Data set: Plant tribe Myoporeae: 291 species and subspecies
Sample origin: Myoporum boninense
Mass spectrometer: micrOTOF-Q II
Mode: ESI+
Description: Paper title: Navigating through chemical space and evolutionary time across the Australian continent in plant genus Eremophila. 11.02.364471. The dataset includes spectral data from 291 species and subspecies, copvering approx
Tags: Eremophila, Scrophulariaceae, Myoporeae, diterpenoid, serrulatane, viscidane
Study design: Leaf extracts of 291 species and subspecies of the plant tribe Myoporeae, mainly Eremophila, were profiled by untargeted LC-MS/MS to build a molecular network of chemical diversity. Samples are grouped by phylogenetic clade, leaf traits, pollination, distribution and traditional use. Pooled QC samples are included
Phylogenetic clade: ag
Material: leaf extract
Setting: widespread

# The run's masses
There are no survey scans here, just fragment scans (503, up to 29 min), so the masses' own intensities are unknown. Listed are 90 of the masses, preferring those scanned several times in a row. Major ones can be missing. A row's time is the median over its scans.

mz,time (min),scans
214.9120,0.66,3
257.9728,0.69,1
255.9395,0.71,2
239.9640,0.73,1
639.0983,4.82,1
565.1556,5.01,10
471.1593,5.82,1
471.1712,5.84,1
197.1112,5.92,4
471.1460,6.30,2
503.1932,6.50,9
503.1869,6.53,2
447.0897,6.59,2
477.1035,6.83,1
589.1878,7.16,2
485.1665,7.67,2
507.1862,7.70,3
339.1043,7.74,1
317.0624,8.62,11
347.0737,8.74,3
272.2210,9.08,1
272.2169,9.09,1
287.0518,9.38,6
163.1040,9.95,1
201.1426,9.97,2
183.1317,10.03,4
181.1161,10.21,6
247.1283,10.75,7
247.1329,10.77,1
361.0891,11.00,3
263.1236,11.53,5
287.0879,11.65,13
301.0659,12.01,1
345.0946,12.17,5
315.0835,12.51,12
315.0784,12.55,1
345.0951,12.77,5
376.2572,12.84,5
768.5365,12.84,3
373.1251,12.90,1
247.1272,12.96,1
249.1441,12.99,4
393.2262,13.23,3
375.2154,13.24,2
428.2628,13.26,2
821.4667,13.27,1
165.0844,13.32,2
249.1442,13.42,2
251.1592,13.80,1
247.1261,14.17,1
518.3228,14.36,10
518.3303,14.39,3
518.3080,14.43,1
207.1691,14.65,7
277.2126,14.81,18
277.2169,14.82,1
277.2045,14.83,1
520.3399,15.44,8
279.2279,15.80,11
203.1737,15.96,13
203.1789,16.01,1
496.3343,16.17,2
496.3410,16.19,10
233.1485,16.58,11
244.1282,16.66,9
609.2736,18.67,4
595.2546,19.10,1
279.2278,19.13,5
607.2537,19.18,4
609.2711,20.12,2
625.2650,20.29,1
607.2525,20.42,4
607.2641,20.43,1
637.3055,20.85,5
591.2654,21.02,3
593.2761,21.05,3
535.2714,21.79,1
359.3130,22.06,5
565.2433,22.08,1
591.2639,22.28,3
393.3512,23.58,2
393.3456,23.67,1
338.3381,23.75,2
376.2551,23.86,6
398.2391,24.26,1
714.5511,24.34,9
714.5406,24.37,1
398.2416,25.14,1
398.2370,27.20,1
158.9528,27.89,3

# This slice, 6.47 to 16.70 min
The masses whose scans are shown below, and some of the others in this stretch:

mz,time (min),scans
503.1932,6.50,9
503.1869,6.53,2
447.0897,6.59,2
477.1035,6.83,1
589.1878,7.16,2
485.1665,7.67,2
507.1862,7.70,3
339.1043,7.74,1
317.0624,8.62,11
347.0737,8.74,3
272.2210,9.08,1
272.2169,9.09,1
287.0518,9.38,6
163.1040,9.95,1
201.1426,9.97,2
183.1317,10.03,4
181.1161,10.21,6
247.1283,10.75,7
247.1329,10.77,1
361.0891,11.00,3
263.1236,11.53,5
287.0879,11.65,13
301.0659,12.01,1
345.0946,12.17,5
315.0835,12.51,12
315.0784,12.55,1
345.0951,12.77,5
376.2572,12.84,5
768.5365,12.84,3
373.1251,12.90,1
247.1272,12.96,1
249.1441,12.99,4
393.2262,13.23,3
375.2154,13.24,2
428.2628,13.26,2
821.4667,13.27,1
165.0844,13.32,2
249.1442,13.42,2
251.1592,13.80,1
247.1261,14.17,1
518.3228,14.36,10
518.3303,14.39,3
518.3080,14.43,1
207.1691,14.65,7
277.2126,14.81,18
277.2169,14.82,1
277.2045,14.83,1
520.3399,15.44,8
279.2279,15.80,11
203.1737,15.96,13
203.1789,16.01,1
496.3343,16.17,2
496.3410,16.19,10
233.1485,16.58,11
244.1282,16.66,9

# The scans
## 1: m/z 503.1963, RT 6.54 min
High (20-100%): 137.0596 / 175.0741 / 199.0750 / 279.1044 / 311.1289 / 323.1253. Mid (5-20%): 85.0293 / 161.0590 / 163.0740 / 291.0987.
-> Composition C26H31O10+; not identified further. Estimated probability 1.00.
Assigned peaks:
- 323.1253 = C20H19O4+
- 311.1289 = C19H19O4+
- 291.0987 = C19H15O3+
- 199.0750 = C13H11O2+
- 175.0741 = C11H11O2+
- 163.0740 = C10H11O2+
- 161.0590 = C10H9O2+
- 137.0596 = C8H9O2+
- 85.0293 = C4H5O2+

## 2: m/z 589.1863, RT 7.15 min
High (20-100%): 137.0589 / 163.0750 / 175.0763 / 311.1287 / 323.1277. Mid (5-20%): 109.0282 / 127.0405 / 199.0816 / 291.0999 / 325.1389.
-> Composition C29H33O13+; not identified further. Estimated probability 0.99.
Assigned peaks:
- 323.1277 = C20H19O4+
- 311.1287 = C19H19O4+
- 291.0999 = C19H15O3+
- 199.0816 = C6H15O7+
- 175.0763 = C11H11O2+
- 163.0750 = C10H11O2+
- 137.0589 = C8H9O2+
- 127.0405 = C6H7O3+
- 109.0282 = C6H5O2+

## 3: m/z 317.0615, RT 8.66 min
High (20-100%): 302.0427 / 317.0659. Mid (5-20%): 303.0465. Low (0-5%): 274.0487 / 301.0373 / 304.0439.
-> Composition C16H13O7+; not identified further. Estimated probability 1.00.
Assigned peaks:
- 317.0659 = C16H13O7+ (precursor)
- 301.0373 = C15H9O7+ (CH4 lost)

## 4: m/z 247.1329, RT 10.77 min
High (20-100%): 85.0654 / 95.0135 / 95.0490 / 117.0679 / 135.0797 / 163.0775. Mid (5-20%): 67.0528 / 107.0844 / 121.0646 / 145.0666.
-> Composition C15H19O3+; not identified further. Estimated probability 0.95.
Assigned peaks:
- 135.0797 = C9H11O+
- 121.0646 = C8H9O+
- 117.0679 = C9H9+
- 107.0844 = C8H11+
- 95.0490 = C6H7O+
- 95.0135 = C5H3O2+
- 85.0654 = C5H9O+
- 67.0528 = C5H7+
Structure candidates, most likely first:
- 4-Hydroxydehydromyoporone, CC(C)=CC(=O)CC(C)(O)CCC(=O)c1ccoc1 as [M+H-H2O]+: 6%
- 2-[(E)-5-(furan-3-yl)-2-methylpent-2-en-4-ynoxy]oxane, CC(=CC#Cc1ccoc1)COC1CCCCO1 as [M+H]+: 5%
- not listed: 89%

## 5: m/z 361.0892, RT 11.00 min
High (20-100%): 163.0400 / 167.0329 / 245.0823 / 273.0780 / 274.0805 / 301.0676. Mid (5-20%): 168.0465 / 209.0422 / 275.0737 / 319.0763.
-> Composition C18H17O8+; not identified further. Estimated probability 1.00. Likely class: Flavonoids.
Assigned peaks:
- 301.0676 = C16H13O6+ (C2H4O2 lost)
- 273.0780 = C15H13O5+ (C3H4O3 lost)
- 245.0823 = C14H13O4+
- 209.0422 = C10H9O5+
- 167.0329 = C8H7O4+
- 163.0400 = C9H7O3+

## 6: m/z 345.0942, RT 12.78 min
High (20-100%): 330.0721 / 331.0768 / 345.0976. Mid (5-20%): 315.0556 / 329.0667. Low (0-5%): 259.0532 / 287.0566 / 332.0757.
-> Likely Eupatilin, COc1ccc(-c2cc(=O)c3c(O)c(OC)c(O)cc3o2)cc1OC or a close isomer (C18H16O7, [M+H]+). A better scan would help confirm this. Estimated probability 0.71.
Assigned peaks:
- 345.0976 = C18H17O7+ (precursor)
- 329.0667 = C17H13O7+ (CH4 lost)
Structure candidates for C18H16O7 [M+H]+, most likely first:
- Eupatilin, COc1ccc(-c2cc(=O)c3c(O)c(OC)c(O)cc3o2)cc1OC: 29%
- Cirsilineol, COc1cc(-c2cc(=O)c3c(O)c(OC)c(OC)cc3o2)ccc1O: 4%
- not listed: 67%

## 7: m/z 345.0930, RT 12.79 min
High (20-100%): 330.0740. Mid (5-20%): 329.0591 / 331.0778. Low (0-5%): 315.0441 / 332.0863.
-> Likely Eupatilin, COc1ccc(-c2cc(=O)c3c(O)c(OC)c(O)cc3o2)cc1OC or a close isomer (C18H16O7, [M+H]+). Estimated probability 0.76.
Structure candidates for C18H16O7 [M+H]+, most likely first:
- Eupatilin, COc1ccc(-c2cc(=O)c3c(O)c(OC)c(O)cc3o2)cc1OC: 32%
- Cirsilineol, COc1cc(-c2cc(=O)c3c(O)c(OC)c(OC)cc3o2)ccc1O: 4%
- not listed: 64%

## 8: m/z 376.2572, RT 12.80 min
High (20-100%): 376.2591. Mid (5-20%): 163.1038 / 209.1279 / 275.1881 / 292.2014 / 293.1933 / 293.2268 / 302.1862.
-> Tentatively CC(C)(C)C(=O)Nc1cc(NC(=O)C(C)(C)C)cc(NC(=O)C(C)(C)C)c1 (C21H33N3O3, [M+H]+). A better scan would help confirm this. Estimated probability 0.64.
Assigned peaks:
- 376.2591 = C21H34N3O3+ (precursor)
- 302.1862 = C17H24N3O2+ (C4H10O lost)
- 292.2014 = C16H26N3O2+ (C5H8O lost)
- 209.1279 = C11H17N2O2+
Structure candidates for C21H33N3O3 [M+H]+, most likely first:
- CC(C)(C)C(=O)Nc1cc(NC(=O)C(C)(C)C)cc(NC(=O)C(C)(C)C)c1: 64%
- not listed: 36%

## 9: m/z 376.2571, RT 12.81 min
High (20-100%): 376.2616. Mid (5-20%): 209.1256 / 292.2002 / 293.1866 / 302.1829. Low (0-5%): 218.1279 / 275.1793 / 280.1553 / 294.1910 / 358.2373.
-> Tentatively CC(C)(C)C(=O)Nc1cc(NC(=O)C(C)(C)C)cc(NC(=O)C(C)(C)C)c1 (C21H33N3O3, [M+H]+). A better scan would help confirm this. Estimated probability 0.50.
Assigned peaks:
- 376.2616 = C21H34N3O3+ (precursor)
- 302.1829 = C17H24N3O2+ (C4H10O lost)
- 292.2002 = C16H26N3O2+ (C5H8O lost)
- 218.1279 = C12H16N3O+
Structure candidates for C21H33N3O3 [M+H]+, most likely first:
- CC(C)(C)C(=O)Nc1cc(NC(=O)C(C)(C)C)cc(NC(=O)C(C)(C)C)c1: 50%
- not listed: 50%

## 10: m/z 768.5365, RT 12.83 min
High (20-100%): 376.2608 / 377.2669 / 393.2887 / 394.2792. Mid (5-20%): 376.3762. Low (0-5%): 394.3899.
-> Appears at about the same time as scan 8, and the two masses fit one molecule, C21H33N3O3, as [M+H]+ there and [2M+NH4]+ here. Tentatively CC(C)(C)C(=O)Nc1cc(NC(=O)C(C)(C)C)cc(NC(=O)C(C)(C)C)c1 (C21H33N3O3, [2M+NH4]+). Another ion of the same compound would help confirm this. Estimated probability 0.59.
Assigned peaks:
- 394.3899 = C23H48N5+
- 376.3762 = C18H46N7O+

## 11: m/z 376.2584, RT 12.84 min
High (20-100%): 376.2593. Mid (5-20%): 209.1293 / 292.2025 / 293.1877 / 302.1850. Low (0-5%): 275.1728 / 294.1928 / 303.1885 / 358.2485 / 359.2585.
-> [M+H]+ of C21H33N3O3, probably CC(C)(C)C(=O)Nc1cc(NC(=O)C(C)(C)C)cc(NC(=O)C(C)(C)C)c1. Estimated probability 0.75.
Assigned peaks:
- 376.2593 = C21H34N3O3+ (precursor)
- 358.2485 = C21H32N3O2+ (H2O lost)
- 302.1850 = C17H24N3O2+ (C4H10O lost)
- 275.1728 = C16H23N2O2+
- 209.1293 = C11H17N2O2+
Structure candidates for C21H33N3O3 [M+H]+, most likely first:
- CC(C)(C)C(=O)Nc1cc(NC(=O)C(C)(C)C)cc(NC(=O)C(C)(C)C)c1: 75%
- not listed: 25%

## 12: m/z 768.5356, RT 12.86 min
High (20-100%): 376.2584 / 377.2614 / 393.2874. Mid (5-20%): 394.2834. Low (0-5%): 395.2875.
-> Appears at about the same time as scan 11, and together they fit one molecule, C21H33N3O3, as [M+H]+ there and [2M+NH4]+ here. Tentatively CC(C)(C)C(=O)Nc1cc(NC(=O)C(C)(C)C)cc(NC(=O)C(C)(C)C)c1 (C21H33N3O3, [2M+NH4]+). Another ion of the same compound would help confirm this. Estimated probability 0.60.

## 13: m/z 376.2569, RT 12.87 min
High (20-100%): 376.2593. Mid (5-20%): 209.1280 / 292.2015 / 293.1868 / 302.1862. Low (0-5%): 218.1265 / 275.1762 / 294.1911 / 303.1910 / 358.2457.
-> [M+H]+ of C21H33N3O3, probably CC(C)(C)C(=O)Nc1cc(NC(=O)C(C)(C)C)cc(NC(=O)C(C)(C)C)c1. Estimated probability 0.76.
Assigned peaks:
- 376.2593 = C21H34N3O3+ (precursor)
- 358.2457 = C21H32N3O2+ (H2O lost)
- 302.1862 = C17H24N3O2+ (C4H10O lost)
- 292.2015 = C16H26N3O2+ (C5H8O lost)
- 275.1762 = C16H23N2O2+
- 218.1265 = C12H16N3O+
- 209.1280 = C11H17N2O2+
Structure candidates for C21H33N3O3 [M+H]+, most likely first:
- CC(C)(C)C(=O)Nc1cc(NC(=O)C(C)(C)C)cc(NC(=O)C(C)(C)C)c1: 76%
- not listed: 24%

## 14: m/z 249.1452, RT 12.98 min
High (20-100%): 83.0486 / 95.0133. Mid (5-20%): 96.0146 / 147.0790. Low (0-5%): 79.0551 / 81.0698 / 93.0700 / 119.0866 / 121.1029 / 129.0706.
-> Tentatively 1-(furan-3-yl)-4,8-dimethylnon-7-ene-1,6-dione, CC(C)=CC(=O)CC(C)CCC(=O)c1ccoc1 (C15H20O3, [M+H]+). Estimated probability 0.52.
Assigned peaks:
- 147.0790 = C10H11O+
- 95.0133 = C5H3O2+
- 83.0486 = C5H7O+
Structure candidates, most likely first:
- 1-(furan-3-yl)-4,8-dimethylnon-7-ene-1,6-dione, CC(C)=CC(=O)CC(C)CCC(=O)c1ccoc1 as [M+H]+: 52%
- Athanagrandione, CC(C)CC(=O)CC(C)(O)CCC(=O)c1ccoc1 as [M+H-H2O]+: 17%
- not listed: 31%

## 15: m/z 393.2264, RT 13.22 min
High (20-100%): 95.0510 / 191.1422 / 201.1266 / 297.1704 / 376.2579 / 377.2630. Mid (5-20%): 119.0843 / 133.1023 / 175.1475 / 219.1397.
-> Tentative composition C22H33O6+. Much of the strong signal is not assigned to this ion.

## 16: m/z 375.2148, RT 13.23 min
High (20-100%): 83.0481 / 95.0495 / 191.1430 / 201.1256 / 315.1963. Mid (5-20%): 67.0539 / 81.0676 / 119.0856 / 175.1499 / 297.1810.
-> Tentative composition C22H31O5+. Estimated probability 0.80.
Assigned peaks:
- 315.1963 = C20H27O3+ (C2H4O2 lost)
- 201.1256 = C14H17O+
- 191.1430 = C13H19O+
- 175.1499 = C13H19+
- 119.0856 = C9H11+
- 95.0495 = C6H7O+
- 83.0481 = C5H7O+
- 67.0539 = C5H7+

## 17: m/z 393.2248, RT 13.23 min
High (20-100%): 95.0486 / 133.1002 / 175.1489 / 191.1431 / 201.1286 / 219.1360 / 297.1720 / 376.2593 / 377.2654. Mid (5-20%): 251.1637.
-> Tentative composition C22H33O6+. Estimated probability 0.63.
Assigned peaks:
- 297.1720 = C16H25O5+ (C6H8O lost)
- 251.1637 = C15H23O3+
- 219.1360 = C14H19O2+
- 201.1286 = C14H17O+
- 191.1431 = C13H19O+
- 175.1489 = C13H19+
- 133.1002 = C10H13+
- 95.0486 = C6H7O+

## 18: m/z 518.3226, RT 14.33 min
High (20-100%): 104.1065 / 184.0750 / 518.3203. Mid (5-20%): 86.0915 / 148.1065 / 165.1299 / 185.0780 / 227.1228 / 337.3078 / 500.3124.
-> Ion C26H49NO7P+, likely [M+H]+ of C26H48NO7P; structure open. Estimated probability 0.86.
Assigned peaks:
- 518.3203 = C26H49NO7P+ (precursor)
- 500.3124 = C26H47NO6P+ (H2O lost)
- 337.3078 = C22H41O2+
- 104.1065 = C5H14NO+

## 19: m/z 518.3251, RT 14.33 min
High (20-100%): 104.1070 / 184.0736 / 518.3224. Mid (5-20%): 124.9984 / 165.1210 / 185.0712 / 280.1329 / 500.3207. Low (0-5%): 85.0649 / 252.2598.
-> Ion C26H49NO7P+, likely [M+H]+ of C26H48NO7P; structure open. Estimated probability 0.89.
Assigned peaks:
- 518.3224 = C26H49NO7P+ (precursor)
- 124.9984 = C2H6O4P+
- 104.1070 = C5H14NO+
- 85.0649 = C5H9O+

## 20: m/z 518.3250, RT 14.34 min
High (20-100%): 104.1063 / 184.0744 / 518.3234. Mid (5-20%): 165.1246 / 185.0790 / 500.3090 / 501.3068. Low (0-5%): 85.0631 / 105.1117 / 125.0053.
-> Ion C26H49NO7P+, likely [M+H]+ of C26H48NO7P; structure open. Estimated probability 0.88. Likely class: Glycerophospholipids.
Assigned peaks:
- 518.3234 = C26H49NO7P+ (precursor)
- 500.3090 = C26H47NO6P+ (H2O lost)
- 104.1063 = C5H14NO+
- 85.0631 = C5H9O+

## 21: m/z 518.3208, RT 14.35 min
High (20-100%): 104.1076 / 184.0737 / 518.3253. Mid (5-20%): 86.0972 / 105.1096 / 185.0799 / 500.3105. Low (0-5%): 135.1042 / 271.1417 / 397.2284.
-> Ion C26H49NO7P+, likely [M+H]+ of C26H48NO7P; structure open. Estimated probability 0.89.
Assigned peaks:
- 518.3253 = C26H49NO7P+ (precursor)
- 500.3105 = C26H47NO6P+ (H2O lost)
- 104.1076 = C5H14NO+
- 86.0972 = C5H12N+

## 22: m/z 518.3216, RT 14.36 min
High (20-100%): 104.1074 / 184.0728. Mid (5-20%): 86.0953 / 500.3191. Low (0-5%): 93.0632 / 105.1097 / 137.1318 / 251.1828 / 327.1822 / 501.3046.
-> Ion C26H49NO7P+, likely [M+H]+ of C26H48NO7P; structure open. Estimated probability 0.89.
Assigned peaks:
- 184.0728 = C5H15NO4P+
- 104.1074 = C5H14NO+
- 86.0953 = C5H12N+

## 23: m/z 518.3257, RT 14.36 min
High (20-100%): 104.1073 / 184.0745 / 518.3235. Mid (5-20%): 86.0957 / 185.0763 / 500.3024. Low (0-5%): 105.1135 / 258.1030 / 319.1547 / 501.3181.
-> Ion C26H49NO7P+, likely [M+H]+ of C26H48NO7P; structure open. Estimated probability 0.88.
Assigned peaks:
- 518.3235 = C26H49NO7P+ (precursor)
- 104.1073 = C5H14NO+
- 86.0957 = C5H12N+

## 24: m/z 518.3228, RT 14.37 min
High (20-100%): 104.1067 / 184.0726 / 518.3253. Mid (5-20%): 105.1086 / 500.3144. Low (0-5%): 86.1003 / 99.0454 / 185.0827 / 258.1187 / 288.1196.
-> Ion C26H49NO7P+, likely [M+H]+ of C26H48NO7P; structure open. Estimated probability 0.89.
Assigned peaks:
- 518.3253 = C26H49NO7P+ (precursor)
- 500.3144 = C26H47NO6P+ (H2O lost)
- 184.0726 = C5H15NO4P+
- 104.1067 = C5H14NO+
- 99.0454 = C5H7O2+

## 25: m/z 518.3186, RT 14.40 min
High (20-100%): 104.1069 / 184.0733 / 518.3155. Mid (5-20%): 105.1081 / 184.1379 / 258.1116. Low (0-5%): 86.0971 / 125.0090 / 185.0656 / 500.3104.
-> Ion C26H49NO7P+, likely [M+H]+ of C26H48NO7P; structure open. Estimated probability 0.88.
Assigned peaks:
- 104.1069 = C5H14NO+
- 86.0971 = C5H12N+

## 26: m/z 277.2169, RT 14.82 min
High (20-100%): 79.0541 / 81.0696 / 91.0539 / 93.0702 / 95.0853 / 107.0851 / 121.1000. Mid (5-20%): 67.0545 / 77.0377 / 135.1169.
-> Composition C18H29O2+; not identified further. Estimated probability 1.00.
Assigned peaks:
- 135.1169 = C10H15+
- 121.1000 = C9H13+
- 107.0851 = C8H11+
- 95.0853 = C7H11+
- 93.0702 = C7H9+
- 91.0539 = C7H7+
- 81.0696 = C6H9+
- 79.0541 = C6H7+
- 77.0377 = C6H5+
- 67.0545 = C5H7+

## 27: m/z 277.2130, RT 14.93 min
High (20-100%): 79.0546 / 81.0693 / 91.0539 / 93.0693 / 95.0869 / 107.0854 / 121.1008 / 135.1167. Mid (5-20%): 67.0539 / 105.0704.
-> Tentatively the lipid FA 18:3;O (C18H30O3, [M+H-H2O]+). Estimated probability 0.70.
Assigned peaks:
- 135.1167 = C10H15+
- 121.1008 = C9H13+
- 107.0854 = C8H11+
- 105.0704 = C8H9+
- 95.0869 = C7H11+
- 93.0693 = C7H9+
- 91.0539 = C7H7+
- 81.0693 = C6H9+
- 79.0546 = C6H7+
- 67.0539 = C5H7+

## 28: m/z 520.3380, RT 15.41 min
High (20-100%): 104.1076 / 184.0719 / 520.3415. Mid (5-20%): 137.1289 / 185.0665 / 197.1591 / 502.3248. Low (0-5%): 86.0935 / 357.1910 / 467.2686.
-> Tentatively the lipid LPC 18:2 (C26H50NO7P, [M+H]+). Estimated probability 0.64.
Assigned peaks:
- 520.3415 = C26H51NO7P+ (precursor)
- 502.3248 = C26H49NO6P+ (H2O lost)
- 184.0719 = C5H15NO4P+
- 104.1076 = C5H14NO+

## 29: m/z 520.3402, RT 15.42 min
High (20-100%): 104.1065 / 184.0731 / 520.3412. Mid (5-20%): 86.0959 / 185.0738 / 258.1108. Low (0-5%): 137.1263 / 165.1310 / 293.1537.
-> Tentatively the lipid LPC 18:2 (C26H50NO7P, [M+H]+). Estimated probability 0.65.
Assigned peaks:
- 520.3412 = C26H51NO7P+ (precursor)
- 293.1537 = C13H26O5P+
- 184.0731 = C5H15NO4P+
- 104.1065 = C5H14NO+
- 86.0959 = C5H12N+

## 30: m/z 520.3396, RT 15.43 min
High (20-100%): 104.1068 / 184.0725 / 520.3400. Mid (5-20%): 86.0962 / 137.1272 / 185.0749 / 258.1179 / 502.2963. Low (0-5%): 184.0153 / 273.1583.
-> Tentatively the lipid LPC 18:2 (C26H50NO7P, [M+H]+). Estimated probability 0.64.
Assigned peaks:
- 520.3400 = C26H51NO7P+ (precursor)
- 273.1583 = C14H26O3P+
- 184.0725 = C5H15NO4P+
- 184.0153 = C7H7NO3P+
- 104.1068 = C5H14NO+
- 86.0962 = C5H12N+

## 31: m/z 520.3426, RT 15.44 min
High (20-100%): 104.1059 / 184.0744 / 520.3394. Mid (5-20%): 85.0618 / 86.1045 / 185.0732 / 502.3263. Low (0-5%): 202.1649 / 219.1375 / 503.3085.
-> Ion C26H51NO7P+, likely [M+H]+ of C26H50NO7P; structure open. A better scan would help confirm this. Estimated probability 0.91.
Assigned peaks:
- 520.3394 = C26H51NO7P+ (precursor)
- 503.3085 = C26H48O7P+ (NH3 lost)
- 502.3263 = C26H49NO6P+ (H2O lost)
- 219.1375 = C14H19O2+
- 104.1059 = C5H14NO+

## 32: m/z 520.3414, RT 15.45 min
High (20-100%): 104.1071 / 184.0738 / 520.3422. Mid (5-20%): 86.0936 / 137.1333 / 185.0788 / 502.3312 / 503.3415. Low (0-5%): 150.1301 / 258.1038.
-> Ion C26H51NO7P+, likely [M+H]+ of C26H50NO7P; structure open. Estimated probability 0.96. Likely class: Glycerophospholipids.
Assigned peaks:
- 520.3422 = C26H51NO7P+ (precursor)
- 502.3312 = C26H49NO6P+ (H2O lost)
- 137.1333 = C10H17+
- 104.1071 = C5H14NO+

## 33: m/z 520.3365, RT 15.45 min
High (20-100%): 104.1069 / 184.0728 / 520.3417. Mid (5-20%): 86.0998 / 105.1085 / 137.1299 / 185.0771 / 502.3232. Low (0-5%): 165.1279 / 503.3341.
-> Tentatively the lipid LPC 18:2 (C26H50NO7P, [M+H]+). Estimated probability 0.66.
Assigned peaks:
- 520.3417 = C26H51NO7P+ (precursor)
- 502.3232 = C26H49NO6P+ (H2O lost)
- 184.0728 = C5H15NO4P+
- 104.1069 = C5H14NO+

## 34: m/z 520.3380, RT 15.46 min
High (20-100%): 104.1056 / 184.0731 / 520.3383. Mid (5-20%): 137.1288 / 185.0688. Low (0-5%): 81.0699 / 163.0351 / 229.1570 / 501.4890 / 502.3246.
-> Tentatively the lipid LPC 18:2 (C26H50NO7P, [M+H]+). Estimated probability 0.63.
Assigned peaks:
- 520.3383 = C26H51NO7P+ (precursor)
- 502.3246 = C26H49NO6P+ (H2O lost)
- 229.1570 = C16H21O+
- 184.0731 = C5H15NO4P+
- 104.1056 = C5H14NO+
- 81.0699 = C6H9+

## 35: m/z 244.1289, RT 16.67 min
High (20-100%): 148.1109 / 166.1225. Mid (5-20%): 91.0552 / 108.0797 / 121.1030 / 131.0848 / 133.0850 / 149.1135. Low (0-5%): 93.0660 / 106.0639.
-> Tentative composition C15H18NO2+. Estimated probability 0.84.
Assigned peaks:
- 148.1109 = C10H14N+ (C5H4O2 lost)
- 131.0848 = C10H11+
- 121.1030 = C9H13+
- 108.0797 = C7H10N+
- 106.0639 = C7H8N+
- 91.0552 = C7H7+

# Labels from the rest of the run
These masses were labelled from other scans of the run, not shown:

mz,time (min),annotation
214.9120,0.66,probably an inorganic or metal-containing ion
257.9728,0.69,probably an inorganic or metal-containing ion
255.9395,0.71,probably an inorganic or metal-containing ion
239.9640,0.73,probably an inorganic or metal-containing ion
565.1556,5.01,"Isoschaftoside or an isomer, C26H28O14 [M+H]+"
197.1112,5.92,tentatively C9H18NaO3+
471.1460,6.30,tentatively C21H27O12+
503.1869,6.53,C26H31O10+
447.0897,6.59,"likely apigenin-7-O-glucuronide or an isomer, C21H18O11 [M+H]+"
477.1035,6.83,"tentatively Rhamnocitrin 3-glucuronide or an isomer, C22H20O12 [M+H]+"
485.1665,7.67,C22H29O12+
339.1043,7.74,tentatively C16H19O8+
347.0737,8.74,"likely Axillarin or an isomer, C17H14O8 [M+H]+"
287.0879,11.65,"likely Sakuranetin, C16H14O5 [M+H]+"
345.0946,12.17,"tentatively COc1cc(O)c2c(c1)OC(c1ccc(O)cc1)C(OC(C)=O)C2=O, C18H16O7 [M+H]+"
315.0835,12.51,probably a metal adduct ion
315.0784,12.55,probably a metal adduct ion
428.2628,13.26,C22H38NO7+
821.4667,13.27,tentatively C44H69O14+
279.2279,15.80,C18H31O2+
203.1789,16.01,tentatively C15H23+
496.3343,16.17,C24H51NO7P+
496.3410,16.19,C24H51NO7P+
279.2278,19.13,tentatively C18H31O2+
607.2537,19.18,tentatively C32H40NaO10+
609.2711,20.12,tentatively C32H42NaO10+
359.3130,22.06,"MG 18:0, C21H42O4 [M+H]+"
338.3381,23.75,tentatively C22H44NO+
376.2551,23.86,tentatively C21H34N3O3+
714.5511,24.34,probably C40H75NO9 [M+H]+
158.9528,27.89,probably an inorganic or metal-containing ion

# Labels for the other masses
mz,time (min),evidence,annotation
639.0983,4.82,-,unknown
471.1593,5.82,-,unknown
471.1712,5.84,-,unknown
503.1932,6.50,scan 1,C26H31O10+
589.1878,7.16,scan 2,C29H33O13+
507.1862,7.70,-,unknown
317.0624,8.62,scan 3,C16H13O7+
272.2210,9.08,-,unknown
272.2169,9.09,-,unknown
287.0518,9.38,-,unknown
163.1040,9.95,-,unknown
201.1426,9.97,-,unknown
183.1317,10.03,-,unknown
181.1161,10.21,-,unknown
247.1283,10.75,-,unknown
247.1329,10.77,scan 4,C15H19O3+
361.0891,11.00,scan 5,C18H17O8+
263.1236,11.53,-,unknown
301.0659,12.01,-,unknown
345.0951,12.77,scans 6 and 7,"likely Eupatilin or an isomer, C18H16O7 [M+H]+"
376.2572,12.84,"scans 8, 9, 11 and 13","likely CC(C)(C)C(=O)Nc1cc(NC(=O)C(C)(C)C)cc(NC(=O)C(C)(C)C)c1, C21H33N3O3 [M+H]+, usually a lab contaminant"
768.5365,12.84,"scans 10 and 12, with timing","probably [2M+NH4]+ of the molecule that gives 376.2572 (C21H33N3O3), usually a lab contaminant"
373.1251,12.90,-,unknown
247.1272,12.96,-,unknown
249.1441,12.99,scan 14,"tentatively 1-(furan-3-yl)-4,8-dimethylnon-7-ene-1,6-dione, C15H20O3 [M+H]+"
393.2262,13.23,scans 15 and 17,tentatively C22H33O6+ (the spectrum may be mixed)
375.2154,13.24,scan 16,tentatively C22H31O5+
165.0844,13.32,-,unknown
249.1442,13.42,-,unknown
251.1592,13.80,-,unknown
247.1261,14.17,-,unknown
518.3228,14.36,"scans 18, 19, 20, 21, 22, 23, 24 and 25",probably C26H48NO7P [M+H]+
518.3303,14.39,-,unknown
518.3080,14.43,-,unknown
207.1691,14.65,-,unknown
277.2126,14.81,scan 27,"tentatively FA 18:3;O, C18H30O3 [M+H-H2O]+"
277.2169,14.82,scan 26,C18H29O2+
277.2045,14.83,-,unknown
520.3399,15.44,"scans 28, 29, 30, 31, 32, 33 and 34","tentatively LPC 18:2, C26H50NO7P [M+H]+"
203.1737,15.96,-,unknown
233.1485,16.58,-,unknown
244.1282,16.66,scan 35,tentatively C15H18NO2+
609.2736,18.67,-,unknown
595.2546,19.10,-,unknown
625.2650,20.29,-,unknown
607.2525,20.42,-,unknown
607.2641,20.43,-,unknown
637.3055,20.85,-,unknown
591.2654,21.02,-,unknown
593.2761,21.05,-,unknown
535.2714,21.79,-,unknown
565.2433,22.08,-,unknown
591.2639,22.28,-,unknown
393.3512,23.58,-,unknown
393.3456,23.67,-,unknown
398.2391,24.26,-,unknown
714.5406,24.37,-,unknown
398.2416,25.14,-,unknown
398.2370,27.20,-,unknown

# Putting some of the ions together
- At 12.84 min, 2 masses probably come from one molecule, likely CC(C)(C)C(=O)Nc1cc(NC(=O)C(C)(C)C)cc(NC(=O)C(C)(C)C)c1 (C21H33N3O3), usually a lab contaminant: 376.2572 [M+H]+ and 768.5365 [2M+NH4]+.